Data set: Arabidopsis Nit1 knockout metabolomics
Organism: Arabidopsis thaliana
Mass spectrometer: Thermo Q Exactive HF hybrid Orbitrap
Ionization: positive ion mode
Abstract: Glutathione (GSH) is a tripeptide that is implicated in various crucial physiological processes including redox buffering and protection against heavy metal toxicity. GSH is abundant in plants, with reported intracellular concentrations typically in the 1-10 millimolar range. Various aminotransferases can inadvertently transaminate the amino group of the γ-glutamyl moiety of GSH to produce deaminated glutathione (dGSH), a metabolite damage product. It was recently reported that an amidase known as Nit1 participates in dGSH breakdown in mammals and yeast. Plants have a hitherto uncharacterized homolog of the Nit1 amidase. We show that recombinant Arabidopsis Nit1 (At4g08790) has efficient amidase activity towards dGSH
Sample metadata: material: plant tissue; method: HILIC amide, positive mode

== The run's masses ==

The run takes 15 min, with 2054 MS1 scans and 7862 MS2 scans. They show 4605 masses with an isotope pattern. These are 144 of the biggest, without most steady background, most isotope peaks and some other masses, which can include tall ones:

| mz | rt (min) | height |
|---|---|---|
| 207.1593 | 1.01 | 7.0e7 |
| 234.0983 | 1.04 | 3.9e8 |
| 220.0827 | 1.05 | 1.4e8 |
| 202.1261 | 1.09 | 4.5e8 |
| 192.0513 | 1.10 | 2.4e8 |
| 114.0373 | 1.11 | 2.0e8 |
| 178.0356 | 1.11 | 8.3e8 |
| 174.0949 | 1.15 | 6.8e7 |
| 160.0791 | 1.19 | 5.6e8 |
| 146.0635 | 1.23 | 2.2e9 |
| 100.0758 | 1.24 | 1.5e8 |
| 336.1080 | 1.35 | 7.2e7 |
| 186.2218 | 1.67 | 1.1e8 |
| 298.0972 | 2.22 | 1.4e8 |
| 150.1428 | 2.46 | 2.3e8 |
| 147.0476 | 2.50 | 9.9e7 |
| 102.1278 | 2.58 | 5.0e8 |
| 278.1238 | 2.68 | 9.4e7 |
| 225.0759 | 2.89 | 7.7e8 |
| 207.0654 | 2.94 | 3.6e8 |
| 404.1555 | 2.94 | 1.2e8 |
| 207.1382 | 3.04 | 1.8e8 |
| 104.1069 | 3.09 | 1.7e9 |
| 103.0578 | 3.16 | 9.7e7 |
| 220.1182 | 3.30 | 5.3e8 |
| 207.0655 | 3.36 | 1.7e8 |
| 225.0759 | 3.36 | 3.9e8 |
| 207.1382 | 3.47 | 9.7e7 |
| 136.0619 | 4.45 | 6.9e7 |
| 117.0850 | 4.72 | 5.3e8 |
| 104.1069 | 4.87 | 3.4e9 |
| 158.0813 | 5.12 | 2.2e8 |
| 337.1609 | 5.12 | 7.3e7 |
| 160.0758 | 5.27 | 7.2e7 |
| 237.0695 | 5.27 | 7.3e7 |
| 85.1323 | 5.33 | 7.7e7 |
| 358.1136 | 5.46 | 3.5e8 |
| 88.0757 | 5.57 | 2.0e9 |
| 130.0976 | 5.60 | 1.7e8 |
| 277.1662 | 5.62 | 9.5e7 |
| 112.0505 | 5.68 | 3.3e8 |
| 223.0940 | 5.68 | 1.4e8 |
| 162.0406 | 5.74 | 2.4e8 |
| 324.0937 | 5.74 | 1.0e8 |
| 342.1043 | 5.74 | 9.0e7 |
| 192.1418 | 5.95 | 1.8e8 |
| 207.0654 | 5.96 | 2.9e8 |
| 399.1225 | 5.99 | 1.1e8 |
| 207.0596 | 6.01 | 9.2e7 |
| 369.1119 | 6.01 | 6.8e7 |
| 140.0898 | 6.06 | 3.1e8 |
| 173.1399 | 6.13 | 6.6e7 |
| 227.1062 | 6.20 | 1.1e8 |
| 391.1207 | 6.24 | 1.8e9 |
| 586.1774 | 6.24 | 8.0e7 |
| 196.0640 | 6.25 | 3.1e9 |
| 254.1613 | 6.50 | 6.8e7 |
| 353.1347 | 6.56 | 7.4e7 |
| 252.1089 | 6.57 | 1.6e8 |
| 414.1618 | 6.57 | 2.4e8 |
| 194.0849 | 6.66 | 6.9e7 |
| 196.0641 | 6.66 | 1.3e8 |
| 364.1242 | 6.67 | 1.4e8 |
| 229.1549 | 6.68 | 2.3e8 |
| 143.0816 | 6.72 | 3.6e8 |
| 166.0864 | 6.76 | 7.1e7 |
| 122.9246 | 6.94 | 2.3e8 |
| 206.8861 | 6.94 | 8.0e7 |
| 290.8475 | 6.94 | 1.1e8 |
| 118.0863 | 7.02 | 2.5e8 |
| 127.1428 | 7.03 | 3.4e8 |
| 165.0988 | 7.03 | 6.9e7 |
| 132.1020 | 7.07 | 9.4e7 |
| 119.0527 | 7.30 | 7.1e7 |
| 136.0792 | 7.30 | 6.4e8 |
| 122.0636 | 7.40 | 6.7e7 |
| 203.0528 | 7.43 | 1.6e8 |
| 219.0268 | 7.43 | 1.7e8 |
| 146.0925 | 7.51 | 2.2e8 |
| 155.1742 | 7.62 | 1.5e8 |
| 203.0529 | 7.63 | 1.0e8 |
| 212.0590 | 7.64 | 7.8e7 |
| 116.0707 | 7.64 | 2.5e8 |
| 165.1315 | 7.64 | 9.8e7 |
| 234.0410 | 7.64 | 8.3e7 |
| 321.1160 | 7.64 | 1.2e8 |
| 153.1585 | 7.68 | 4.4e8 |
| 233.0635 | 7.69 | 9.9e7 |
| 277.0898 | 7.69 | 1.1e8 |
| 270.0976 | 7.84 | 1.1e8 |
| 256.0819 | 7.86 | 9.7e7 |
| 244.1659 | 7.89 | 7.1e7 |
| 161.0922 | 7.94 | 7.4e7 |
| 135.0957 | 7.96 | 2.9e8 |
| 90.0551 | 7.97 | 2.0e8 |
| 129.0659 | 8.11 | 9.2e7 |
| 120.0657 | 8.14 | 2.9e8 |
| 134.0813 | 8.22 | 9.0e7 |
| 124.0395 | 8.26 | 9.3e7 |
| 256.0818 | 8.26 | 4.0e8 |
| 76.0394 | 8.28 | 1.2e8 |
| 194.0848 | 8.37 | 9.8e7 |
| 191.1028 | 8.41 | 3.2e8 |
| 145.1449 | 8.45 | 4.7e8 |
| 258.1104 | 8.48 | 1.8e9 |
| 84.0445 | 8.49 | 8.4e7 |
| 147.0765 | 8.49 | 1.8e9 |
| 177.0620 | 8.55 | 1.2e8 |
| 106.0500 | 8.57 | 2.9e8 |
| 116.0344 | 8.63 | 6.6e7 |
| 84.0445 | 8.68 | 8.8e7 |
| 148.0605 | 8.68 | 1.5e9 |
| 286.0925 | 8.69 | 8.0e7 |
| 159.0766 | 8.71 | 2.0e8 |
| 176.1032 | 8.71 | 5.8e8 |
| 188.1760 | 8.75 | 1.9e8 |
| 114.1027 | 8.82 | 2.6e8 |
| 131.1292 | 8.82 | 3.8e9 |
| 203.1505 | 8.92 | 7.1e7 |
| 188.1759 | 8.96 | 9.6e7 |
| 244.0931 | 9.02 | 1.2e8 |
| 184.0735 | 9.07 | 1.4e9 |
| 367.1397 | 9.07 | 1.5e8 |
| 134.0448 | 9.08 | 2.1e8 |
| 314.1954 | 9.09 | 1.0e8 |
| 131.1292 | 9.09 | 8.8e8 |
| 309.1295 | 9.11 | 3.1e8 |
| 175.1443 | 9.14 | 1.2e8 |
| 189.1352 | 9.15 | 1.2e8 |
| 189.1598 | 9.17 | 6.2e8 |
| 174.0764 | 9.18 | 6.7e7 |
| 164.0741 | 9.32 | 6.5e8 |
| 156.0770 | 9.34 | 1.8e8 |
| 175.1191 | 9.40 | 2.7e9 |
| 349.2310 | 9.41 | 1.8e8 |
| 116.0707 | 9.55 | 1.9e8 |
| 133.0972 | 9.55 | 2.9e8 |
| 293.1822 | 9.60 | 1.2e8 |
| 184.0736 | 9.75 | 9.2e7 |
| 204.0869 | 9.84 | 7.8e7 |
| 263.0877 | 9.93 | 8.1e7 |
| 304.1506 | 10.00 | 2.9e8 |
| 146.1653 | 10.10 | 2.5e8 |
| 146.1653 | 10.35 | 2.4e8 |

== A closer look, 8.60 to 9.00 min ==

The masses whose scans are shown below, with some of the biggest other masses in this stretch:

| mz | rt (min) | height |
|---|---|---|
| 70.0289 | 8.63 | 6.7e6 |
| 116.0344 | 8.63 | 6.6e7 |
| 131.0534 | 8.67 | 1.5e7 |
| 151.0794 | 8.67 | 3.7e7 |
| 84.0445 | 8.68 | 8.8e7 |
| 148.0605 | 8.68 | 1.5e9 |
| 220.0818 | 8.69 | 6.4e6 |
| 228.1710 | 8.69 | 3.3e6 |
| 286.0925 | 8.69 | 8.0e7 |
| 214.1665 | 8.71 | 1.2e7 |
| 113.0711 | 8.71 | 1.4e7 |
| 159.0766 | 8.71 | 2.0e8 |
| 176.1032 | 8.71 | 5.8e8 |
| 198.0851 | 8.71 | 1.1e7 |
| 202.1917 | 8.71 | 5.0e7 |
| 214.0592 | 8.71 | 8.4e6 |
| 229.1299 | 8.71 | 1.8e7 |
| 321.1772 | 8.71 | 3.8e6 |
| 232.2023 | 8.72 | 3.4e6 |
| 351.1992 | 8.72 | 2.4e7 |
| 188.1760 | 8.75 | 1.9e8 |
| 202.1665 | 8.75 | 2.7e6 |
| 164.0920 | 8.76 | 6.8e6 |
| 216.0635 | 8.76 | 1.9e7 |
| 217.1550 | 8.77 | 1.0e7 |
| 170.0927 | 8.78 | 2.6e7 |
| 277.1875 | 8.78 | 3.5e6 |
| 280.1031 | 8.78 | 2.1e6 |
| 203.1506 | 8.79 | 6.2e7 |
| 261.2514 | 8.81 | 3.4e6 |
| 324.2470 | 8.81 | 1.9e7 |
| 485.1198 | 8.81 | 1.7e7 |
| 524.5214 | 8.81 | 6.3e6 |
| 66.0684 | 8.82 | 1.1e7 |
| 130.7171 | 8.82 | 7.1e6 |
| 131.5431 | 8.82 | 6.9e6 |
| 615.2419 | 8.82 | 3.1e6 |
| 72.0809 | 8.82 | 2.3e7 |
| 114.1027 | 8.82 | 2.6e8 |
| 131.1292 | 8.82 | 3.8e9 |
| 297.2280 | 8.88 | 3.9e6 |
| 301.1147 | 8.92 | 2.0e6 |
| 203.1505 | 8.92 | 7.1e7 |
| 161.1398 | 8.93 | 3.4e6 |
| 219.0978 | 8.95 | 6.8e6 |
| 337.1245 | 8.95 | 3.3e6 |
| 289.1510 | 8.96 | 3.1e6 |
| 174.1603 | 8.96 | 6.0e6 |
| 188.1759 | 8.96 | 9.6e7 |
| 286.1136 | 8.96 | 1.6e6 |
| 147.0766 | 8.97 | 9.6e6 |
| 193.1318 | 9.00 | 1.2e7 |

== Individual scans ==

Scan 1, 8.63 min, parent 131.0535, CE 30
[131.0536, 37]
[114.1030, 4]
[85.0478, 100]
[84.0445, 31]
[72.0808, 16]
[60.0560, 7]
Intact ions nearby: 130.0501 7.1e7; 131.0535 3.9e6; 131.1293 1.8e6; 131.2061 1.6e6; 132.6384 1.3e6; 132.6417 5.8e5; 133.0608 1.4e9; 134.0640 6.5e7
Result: Precursor loses CH2O2 to 85.0478.

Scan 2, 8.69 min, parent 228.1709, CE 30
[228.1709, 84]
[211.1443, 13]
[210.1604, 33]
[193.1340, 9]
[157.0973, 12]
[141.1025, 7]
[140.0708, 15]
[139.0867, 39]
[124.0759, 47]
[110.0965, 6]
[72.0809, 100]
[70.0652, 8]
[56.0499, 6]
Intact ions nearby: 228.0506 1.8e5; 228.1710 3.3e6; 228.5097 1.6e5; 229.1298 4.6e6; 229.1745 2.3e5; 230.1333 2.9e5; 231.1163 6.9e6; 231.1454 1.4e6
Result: Ion formula C11H22N3O2+; adduct and structure open. Estimated probability 0.95.
Peaks: m/z 228.1709 precursor | m/z 211.1443 C11H19N2O2+ | m/z 210.1604 C11H20N3O+ | m/z 193.1340 C11H17N2O+ | m/z 157.0973 C7H13N2O2+ | m/z 141.1025 C7H13N2O+ | m/z 140.0708 C7H10NO2+ | m/z 139.0867 C7H11N2O+ | m/z 124.0759 C7H10NO+ | m/z 110.0965 C7H12N+ | m/z 72.0809 C4H10N+ | m/z 70.0652 C4H8N+ | m/z 56.0499 C3H6N+

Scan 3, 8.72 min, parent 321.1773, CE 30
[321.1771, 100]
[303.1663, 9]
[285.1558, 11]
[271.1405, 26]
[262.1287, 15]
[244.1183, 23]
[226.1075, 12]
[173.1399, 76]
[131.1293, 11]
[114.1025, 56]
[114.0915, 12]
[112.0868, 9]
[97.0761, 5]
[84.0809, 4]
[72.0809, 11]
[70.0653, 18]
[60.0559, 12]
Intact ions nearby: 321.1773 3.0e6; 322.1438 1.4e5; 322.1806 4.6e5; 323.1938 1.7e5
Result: C12H25N4O6+; most likely C12H24N4O6 as [M+H]+. No structure assigned. Estimated probability 0.99.
Peaks: m/z 321.1771 precursor | m/z 303.1663 C12H23N4O5+ | m/z 285.1558 C12H21N4O4+ | m/z 271.1405 C11H19N4O4+ | m/z 262.1287 C11H20NO6+ | m/z 244.1183 C11H18NO5+ | m/z 226.1075 C11H16NO4+ | m/z 173.1399 C7H17N4O+ | m/z 131.1293 C5H15N4+ | m/z 114.1025 C5H12N3+ | m/z 114.0915 C6H12NO+ | m/z 112.0868 C5H10N3+ | m/z 97.0761 C5H9N2+ | m/z 84.0809 C5H10N+ | m/z 72.0809 C4H10N+ | m/z 70.0653 C4H8N+

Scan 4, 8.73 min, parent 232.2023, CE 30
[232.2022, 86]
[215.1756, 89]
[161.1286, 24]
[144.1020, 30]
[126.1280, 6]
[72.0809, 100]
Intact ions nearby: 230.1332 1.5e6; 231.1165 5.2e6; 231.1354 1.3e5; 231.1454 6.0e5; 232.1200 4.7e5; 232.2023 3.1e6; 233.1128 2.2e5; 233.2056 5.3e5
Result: C11H26N3O2+; most likely C11H25N3O2 as [M+H]+. No structure assigned. Estimated probability 0.99.
Peaks: m/z 232.2022 precursor | m/z 215.1756 C11H23N2O2+ | m/z 161.1286 C7H17N2O2+ | m/z 144.1020 C7H14NO2+ | m/z 126.1280 C8H16N+ | m/z 72.0809 C4H10N+
Structure candidates for C11H25N3O2 [M+H]+, most likely first: CC(O)C(=O)NCCCCNCCCCN (in silico) 0.17 | other 0.83

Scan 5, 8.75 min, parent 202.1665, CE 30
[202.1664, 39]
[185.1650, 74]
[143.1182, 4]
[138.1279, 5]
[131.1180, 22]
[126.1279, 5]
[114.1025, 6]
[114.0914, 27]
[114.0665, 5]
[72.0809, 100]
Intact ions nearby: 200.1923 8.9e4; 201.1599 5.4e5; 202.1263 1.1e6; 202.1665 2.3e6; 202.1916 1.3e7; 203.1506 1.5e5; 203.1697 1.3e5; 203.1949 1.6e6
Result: C8H20N5O+; most likely C8H19N5O as [M+H]+. No structure assigned. Estimated probability 0.94. Likely class: Carboxylic acids and derivatives.
Peaks: m/z 202.1664 precursor | m/z 143.1182 C7H15N2O+ | m/z 131.1180 C6H15N2O+ | m/z 114.1025 C5H12N3+ | m/z 114.0914 C6H12NO+ | m/z 114.0665 C4H8N3O+ | m/z 72.0809 C4H10N+
Structure candidates for C8H19N5O [M+H]+, most likely first: N=C(N)NCCCCNC(=O)CCN (in silico) 0.10 | N=C(N)NCCC(=O)NCCCCN (in silico) 0.06 | other 0.84

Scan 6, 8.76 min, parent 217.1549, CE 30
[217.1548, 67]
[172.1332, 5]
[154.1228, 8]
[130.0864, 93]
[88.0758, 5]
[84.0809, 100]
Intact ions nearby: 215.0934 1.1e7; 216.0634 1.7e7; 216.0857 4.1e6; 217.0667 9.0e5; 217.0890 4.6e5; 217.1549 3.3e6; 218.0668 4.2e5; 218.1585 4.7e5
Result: C10H21N2O3+; most likely C10H20N2O3 as [M+H]+. No structure assigned. Estimated probability 0.98. Likely class: Carboxylic acids and derivatives.
Peaks: m/z 217.1548 precursor | m/z 172.1332 C9H18NO2+ | m/z 154.1228 C9H16NO+ | m/z 130.0864 C6H12NO2+ | m/z 88.0758 C4H10NO+ | m/z 84.0809 C5H10N+
Structure candidates for C10H20N2O3 [M+H]+, most likely first: 2-amino-6-morpholin-4-ylhexanoic acid, NC(CCCCN1CCOCC1)C(=O)O 0.06 | NC(CCCCNCCCC=O)C(=O)O (in silico) 0.04 | other 0.90

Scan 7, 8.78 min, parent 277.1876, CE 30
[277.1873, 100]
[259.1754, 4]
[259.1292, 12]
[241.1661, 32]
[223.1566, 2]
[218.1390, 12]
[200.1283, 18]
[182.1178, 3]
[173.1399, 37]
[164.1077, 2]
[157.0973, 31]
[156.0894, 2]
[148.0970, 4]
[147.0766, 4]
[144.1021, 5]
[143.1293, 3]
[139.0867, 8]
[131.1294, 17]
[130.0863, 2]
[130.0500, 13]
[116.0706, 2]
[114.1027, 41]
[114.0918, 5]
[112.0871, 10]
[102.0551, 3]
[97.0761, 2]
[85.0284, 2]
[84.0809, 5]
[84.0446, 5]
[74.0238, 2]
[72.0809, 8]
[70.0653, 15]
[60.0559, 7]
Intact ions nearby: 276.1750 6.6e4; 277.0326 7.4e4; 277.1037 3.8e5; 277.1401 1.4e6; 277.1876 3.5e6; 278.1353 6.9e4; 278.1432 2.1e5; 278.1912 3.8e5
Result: C11H25N4O4+; most likely C11H24N4O4 as [M+H]+. No structure assigned. Estimated probability 0.92.
Peaks: m/z 277.1873 precursor | m/z 241.1661 C11H21N4O2+ | m/z 218.1390 C10H20NO4+ | m/z 200.1283 C10H18NO3+ | m/z 182.1178 C10H16NO2+ | m/z 173.1399 C7H17N4O+ | m/z 164.1077 C10H14NO+ | m/z 157.0973 C7H13N2O2+ | m/z 148.0970 C6H14NO3+ | m/z 147.0766 C5H11N2O3+ | m/z 144.1021 C7H14NO2+ | m/z 143.1293 C6H15N4+ | m/z 139.0867 C7H11N2O+ | m/z 131.1294 C5H15N4+ | m/z 130.0863 C6H12NO2+ | m/z 130.0500 C5H8NO3+ | m/z 116.0706 C5H10NO2+ | m/z 114.1027 C5H12N3+ | m/z 114.0918 C6H12NO+ | m/z 112.0871 C5H10N3+ | m/z 102.0551 C4H8NO2+ | m/z 97.0761 C5H9N2+ | m/z 85.0284 C4H5O2+ | m/z 84.0809 C5H10N+ | m/z 84.0446 C4H6NO+ | m/z 74.0238 C2H4NO2+ | m/z 72.0809 C4H10N+ | m/z 70.0653 C4H8N+

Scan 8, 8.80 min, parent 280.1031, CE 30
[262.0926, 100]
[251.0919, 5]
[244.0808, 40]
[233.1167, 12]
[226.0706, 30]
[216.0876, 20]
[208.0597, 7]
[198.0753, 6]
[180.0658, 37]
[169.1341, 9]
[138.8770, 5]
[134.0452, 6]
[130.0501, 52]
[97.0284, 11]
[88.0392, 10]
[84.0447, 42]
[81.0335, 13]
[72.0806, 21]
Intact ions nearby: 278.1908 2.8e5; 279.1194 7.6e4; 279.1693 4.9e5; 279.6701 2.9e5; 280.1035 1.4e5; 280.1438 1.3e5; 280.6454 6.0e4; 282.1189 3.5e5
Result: C10H18NO8+; most likely C10H17NO8 as [M+H]+. No structure assigned. Estimated probability 0.96.
Peaks: m/z 262.0926 C10H16NO7+ | m/z 226.0706 C10H12NO5+ | m/z 216.0876 C9H14NO5+ | m/z 208.0597 C10H10NO4+ | m/z 180.0658 C9H10NO3+ | m/z 134.0452 C4H8NO4+ | m/z 130.0501 C5H8NO3+ | m/z 97.0284 C5H5O2+ | m/z 88.0392 C3H6NO2+ | m/z 84.0447 C4H6NO+ | m/z 81.0335 C5H5O+ | m/z 72.0806 C4H10N+

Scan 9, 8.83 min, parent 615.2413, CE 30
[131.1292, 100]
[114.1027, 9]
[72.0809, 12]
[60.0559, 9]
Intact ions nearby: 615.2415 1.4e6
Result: Low-mass fragments fit 131.1292 C5H15N4+, 114.1027 C5H12N3+, 72.0809 C4H10N+. Ranked ion formulas (unconfirmed): C28H35N6O10+, score 0.10.

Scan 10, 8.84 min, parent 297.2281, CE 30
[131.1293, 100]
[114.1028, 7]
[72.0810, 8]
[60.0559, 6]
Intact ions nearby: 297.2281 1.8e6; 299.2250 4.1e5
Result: Low-mass fragments fit 131.1293 C5H15N4+, 114.1028 C5H12N3+, 72.0810 C4H10N+. Ranked ion formulas (unconfirmed): C15H29N4O2+, score 0.09.

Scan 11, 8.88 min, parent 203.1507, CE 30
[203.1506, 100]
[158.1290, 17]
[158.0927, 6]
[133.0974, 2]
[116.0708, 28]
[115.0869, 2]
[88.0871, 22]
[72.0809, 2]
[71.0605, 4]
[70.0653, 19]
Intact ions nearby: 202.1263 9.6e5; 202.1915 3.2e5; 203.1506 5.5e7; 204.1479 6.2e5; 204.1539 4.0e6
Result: Ion formula C8H19N4O2+; adduct and structure open. Estimated probability 1.00. Likely class: Carboxylic acids and derivatives.
Peaks: m/z 203.1506 precursor | m/z 158.1290 C7H16N3O+ | m/z 158.0927 C6H12N3O2+ | m/z 133.0974 C5H13N2O2+ | m/z 116.0708 C5H10NO2+ | m/z 115.0869 C5H11N2O+ | m/z 88.0871 C3H10N3+ | m/z 72.0809 C4H10N+ | m/z 71.0605 C3H7N2+ | m/z 70.0653 C4H8N+

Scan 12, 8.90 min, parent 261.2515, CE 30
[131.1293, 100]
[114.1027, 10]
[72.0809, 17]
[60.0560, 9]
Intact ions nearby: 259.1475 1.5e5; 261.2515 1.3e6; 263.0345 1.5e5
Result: Ion formula C10H29N8+; adduct and structure open. Estimated probability 0.99. Likely class: Organonitrogen compounds.
Peaks: m/z 131.1293 C5H15N4+ | m/z 114.1027 C5H12N3+ | m/z 72.0809 C4H10N+

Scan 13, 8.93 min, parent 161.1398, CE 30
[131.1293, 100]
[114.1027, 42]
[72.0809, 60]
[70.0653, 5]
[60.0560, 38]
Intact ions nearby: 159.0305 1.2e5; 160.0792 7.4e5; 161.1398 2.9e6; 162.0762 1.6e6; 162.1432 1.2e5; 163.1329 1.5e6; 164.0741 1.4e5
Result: C6H17N4O+; most likely C6H16N4O as [M+H]+. No structure assigned. Estimated probability 0.99. Likely class: Organonitrogen compounds.
Peaks: m/z 131.1293 C5H15N4+ | m/z 114.1027 C5H12N3+ | m/z 72.0809 C4H10N+ | m/z 70.0653 C4H8N+
Structure candidates for C6H16N4O [M+H]+, most likely first: NC(N)=NCCCCNCO (in silico) 0.15 | NCCCCN=C(N)NCO (in silico) 0.05 | other 0.80

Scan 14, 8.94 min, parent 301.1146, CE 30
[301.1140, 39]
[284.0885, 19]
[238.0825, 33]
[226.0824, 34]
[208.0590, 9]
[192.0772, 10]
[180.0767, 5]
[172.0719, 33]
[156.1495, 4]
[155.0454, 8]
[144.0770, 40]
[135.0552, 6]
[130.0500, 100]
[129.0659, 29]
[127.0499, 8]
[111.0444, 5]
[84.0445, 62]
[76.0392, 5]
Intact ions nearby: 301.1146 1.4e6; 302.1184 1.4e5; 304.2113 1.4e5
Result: C11H17N4O6+; most likely C11H16N4O6 as [M+H]+. No structure assigned. Estimated probability 0.85. Likely class: Carboxylic acids and derivatives.
Peaks: m/z 301.1140 precursor | m/z 284.0885 C11H14N3O6+ | m/z 238.0825 C10H12N3O4+ | m/z 226.0824 C9H12N3O4+ | m/z 192.0772 C9H10N3O2+ | m/z 180.0767 C8H10N3O2+ | m/z 172.0719 C6H10N3O3+ | m/z 155.0454 C6H7N2O3+ | m/z 144.0770 C5H10N3O2+ | m/z 135.0552 C7H7N2O+ | m/z 130.0500 C5H8NO3+ | m/z 129.0659 C5H9N2O2+ | m/z 127.0499 C5H7N2O2+ | m/z 111.0444 C6H7O2+ | m/z 84.0445 C4H6NO+ | m/z 76.0392 C2H6NO2+
Structure candidates for C11H16N4O6 [M+H]+, most likely first: N#CCC(NC(=O)CCC(N)C(=O)O)C(=O)NCC(=O)O (in silico) 0.11 | other 0.89

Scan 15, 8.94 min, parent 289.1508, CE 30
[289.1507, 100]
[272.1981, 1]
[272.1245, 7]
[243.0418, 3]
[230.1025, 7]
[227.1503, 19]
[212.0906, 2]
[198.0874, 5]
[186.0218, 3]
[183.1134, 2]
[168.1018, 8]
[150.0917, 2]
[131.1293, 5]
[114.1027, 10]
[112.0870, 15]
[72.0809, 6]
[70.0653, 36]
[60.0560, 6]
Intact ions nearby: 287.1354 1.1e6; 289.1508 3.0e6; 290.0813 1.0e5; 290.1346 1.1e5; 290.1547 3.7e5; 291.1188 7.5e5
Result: C11H21N4O5+; most likely C11H20N4O5 as [M+H]+. No structure assigned. Estimated probability 0.87.
Peaks: m/z 289.1507 precursor | m/z 272.1245 C11H18N3O5+ | m/z 230.1025 C10H16NO5+ | m/z 227.1503 C10H19N4O2+ | m/z 198.0874 C8H12N3O3+ | m/z 183.1134 C9H15N2O2+ | m/z 168.1018 C9H14NO2+ | m/z 150.0917 C9H12NO+ | m/z 131.1293 C5H15N4+ | m/z 114.1027 C5H12N3+ | m/z 112.0870 C5H10N3+ | m/z 72.0809 C4H10N+ | m/z 70.0653 C4H8N+

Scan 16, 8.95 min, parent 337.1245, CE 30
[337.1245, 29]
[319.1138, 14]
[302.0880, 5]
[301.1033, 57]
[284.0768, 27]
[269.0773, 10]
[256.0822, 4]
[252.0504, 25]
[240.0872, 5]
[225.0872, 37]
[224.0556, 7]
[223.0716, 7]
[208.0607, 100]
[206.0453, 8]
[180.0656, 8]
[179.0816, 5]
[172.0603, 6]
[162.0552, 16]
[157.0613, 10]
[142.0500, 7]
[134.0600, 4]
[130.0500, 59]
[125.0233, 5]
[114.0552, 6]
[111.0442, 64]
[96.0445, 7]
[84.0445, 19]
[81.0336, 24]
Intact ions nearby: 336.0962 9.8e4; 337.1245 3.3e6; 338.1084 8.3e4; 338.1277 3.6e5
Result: C12H21N2O9+; most likely C12H20N2O9 as [M+H]+. No structure assigned. Estimated probability 0.98. Likely class: Carboxylic acids and derivatives.
Peaks: m/z 337.1245 precursor | m/z 319.1138 C12H19N2O8+ | m/z 302.0880 C12H16NO8+ | m/z 301.1033 C12H17N2O7+ | m/z 284.0768 C12H14NO7+ | m/z 269.0773 C11H13N2O6+ | m/z 256.0822 C11H14NO6+ | m/z 252.0504 C11H10NO6+ | m/z 240.0872 C11H14NO5+ | m/z 225.0872 C10H13N2O4+ | m/z 224.0556 C10H10NO5+ | m/z 223.0716 C10H11N2O4+ | m/z 208.0607 C10H10NO4+ | m/z 206.0453 C10H8NO4+ | m/z 180.0656 C9H10NO3+ | m/z 179.0816 C9H11N2O2+ | m/z 172.0603 C7H10NO4+ | m/z 162.0552 C9H8NO2+ | m/z 157.0613 C6H9N2O3+ | m/z 142.0500 C6H8NO3+ | m/z 134.0600 C8H8NO+ | m/z 130.0500 C5H8NO3+ | m/z 125.0233 C6H5O3+ | m/z 114.0552 C5H8NO2+ | m/z 111.0442 C6H7O2+ | m/z 96.0445 C5H6NO+ | m/z 84.0445 C4H6NO+ | m/z 81.0336 C5H5O+

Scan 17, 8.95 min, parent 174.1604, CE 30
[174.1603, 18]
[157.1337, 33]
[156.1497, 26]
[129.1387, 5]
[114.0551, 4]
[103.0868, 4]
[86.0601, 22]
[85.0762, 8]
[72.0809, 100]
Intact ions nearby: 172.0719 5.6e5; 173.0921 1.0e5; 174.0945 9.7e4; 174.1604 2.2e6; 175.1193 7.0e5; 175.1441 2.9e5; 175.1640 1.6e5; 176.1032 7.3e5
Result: C8H20N3O+; most likely C8H19N3O as [M+H]+. No structure assigned. Estimated probability 0.97. Likely class: Carboxylic acids and derivatives.
Peaks: m/z 174.1603 precursor | m/z 157.1337 C8H17N2O+ | m/z 156.1497 C8H18N3+ | m/z 129.1387 C7H17N2+ | m/z 103.0868 C4H11N2O+ | m/z 86.0601 C4H8NO+ | m/z 85.0762 C4H9N2+ | m/z 72.0809 C4H10N+
Structure candidates for C8H19N3O [M+H]+, most likely first: N-[3-(4-aminobutylamino)propyl]formamide, NCCCCNCCCNC=O (in silico) 0.09 | NCCCCN(C=O)CCCN (in silico) 0.06 | NCCCNCCCCNC=O (in silico) 0.03 | other 0.82

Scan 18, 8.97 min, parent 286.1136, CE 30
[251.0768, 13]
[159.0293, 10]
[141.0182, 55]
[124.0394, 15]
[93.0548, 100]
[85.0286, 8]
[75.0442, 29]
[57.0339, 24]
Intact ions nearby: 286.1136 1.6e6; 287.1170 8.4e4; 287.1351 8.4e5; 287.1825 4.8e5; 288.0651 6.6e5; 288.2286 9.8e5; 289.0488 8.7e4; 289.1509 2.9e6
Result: C9H20NO9+; most likely C9H16O9 as [M+NH4]+. No structure assigned. Estimated probability 0.97.
Peaks: m/z 251.0768 C9H15O8+ | m/z 159.0293 C6H7O5+ | m/z 141.0182 C6H5O4+ | m/z 93.0548 C3H9O3+ | m/z 85.0286 C4H5O2+ | m/z 75.0442 C3H7O2+ | m/z 57.0339 C3H5O+

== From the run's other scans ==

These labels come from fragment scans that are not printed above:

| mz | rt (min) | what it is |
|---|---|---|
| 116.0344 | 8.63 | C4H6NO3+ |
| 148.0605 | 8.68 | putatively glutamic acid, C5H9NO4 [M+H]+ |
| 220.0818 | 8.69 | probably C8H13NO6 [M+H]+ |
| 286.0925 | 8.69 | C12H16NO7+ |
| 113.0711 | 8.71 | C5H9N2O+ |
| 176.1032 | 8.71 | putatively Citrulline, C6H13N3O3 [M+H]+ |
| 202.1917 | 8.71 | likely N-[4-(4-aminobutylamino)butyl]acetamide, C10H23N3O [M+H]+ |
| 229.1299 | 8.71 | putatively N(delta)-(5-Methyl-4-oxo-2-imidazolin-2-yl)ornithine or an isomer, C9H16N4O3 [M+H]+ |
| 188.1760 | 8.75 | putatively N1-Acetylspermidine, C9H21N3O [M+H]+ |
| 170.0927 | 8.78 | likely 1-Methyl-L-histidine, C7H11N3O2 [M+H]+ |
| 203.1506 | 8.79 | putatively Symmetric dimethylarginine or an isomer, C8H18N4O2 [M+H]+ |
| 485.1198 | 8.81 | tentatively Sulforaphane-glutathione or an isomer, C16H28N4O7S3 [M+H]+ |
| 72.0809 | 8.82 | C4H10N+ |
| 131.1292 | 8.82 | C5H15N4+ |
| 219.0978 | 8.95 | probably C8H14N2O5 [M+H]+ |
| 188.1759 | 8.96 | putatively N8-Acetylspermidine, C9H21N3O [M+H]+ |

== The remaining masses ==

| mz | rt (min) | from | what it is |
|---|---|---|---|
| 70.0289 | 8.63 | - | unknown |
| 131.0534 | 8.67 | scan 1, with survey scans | probably an isotope peak of 130.0500 |
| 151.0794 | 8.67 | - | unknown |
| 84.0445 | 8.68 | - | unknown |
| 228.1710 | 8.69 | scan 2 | C11H22N3O2+ |
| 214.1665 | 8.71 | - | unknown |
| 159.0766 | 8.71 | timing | probably [M+H-NH3]+ of the molecule that gives 176.1032 (putatively Citrulline) |
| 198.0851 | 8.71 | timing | probably [M+Na]+ of the molecule that gives 176.1032 (putatively Citrulline) |
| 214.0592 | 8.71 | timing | probably [M+K]+ of the molecule that gives 176.1032 (putatively Citrulline) |
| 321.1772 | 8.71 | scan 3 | probably C12H24N4O6 [M+H]+ |
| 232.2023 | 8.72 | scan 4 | probably C11H25N3O2 [M+H]+ |
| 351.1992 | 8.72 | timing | probably [2M+H]+ of the molecule that gives 176.1032 (putatively Citrulline) |
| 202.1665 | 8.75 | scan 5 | probably C8H19N5O [M+H]+ |
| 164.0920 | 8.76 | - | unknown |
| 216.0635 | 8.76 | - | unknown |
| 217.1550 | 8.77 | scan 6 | probably C10H20N2O3 [M+H]+ |
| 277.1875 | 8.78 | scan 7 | probably C11H24N4O4 [M+H]+ |
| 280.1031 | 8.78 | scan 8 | probably C10H17NO8 [M+H]+ |
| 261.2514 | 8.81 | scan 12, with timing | probably [2M+H]+ of the molecule that gives 131.1292 (C5H14N4) |
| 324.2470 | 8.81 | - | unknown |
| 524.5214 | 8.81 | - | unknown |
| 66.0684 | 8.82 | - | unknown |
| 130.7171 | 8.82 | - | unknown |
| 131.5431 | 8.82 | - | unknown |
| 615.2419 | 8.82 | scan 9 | unknown |
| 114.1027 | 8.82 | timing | probably [M+H-NH3]+ of the molecule that gives 131.1292 (C5H14N4) |
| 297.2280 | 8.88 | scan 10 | unknown |
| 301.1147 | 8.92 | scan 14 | probably C11H16N4O6 [M+H]+ |
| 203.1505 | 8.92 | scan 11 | C8H19N4O2+ |
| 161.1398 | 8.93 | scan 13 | probably C6H16N4O [M+H]+ |
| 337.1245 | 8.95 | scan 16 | probably C12H20N2O9 [M+H]+ |
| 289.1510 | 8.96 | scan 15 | probably C11H20N4O5 [M+H]+ |
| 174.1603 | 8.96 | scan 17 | probably C8H19N3O [M+H]+ |
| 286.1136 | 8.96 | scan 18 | probably C9H16O9 [M+NH4]+ |
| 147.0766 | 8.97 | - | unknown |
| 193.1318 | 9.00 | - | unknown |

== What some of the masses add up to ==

- At 8.71 min, 5 masses probably come from one molecule, putatively Citrulline (C6H13N3O3): 176.1032 [M+H]+, 198.0851 [M+Na]+, 214.0592 [M+K]+, 351.1992 [2M+H]+ and 159.0766 [M+H-NH3]+.
- At 8.82 min, 3 masses probably come from one molecule, C5H14N4: 131.1292 [M+H]+, 261.2514 [2M+H]+ and 114.1027 [M+H-NH3]+.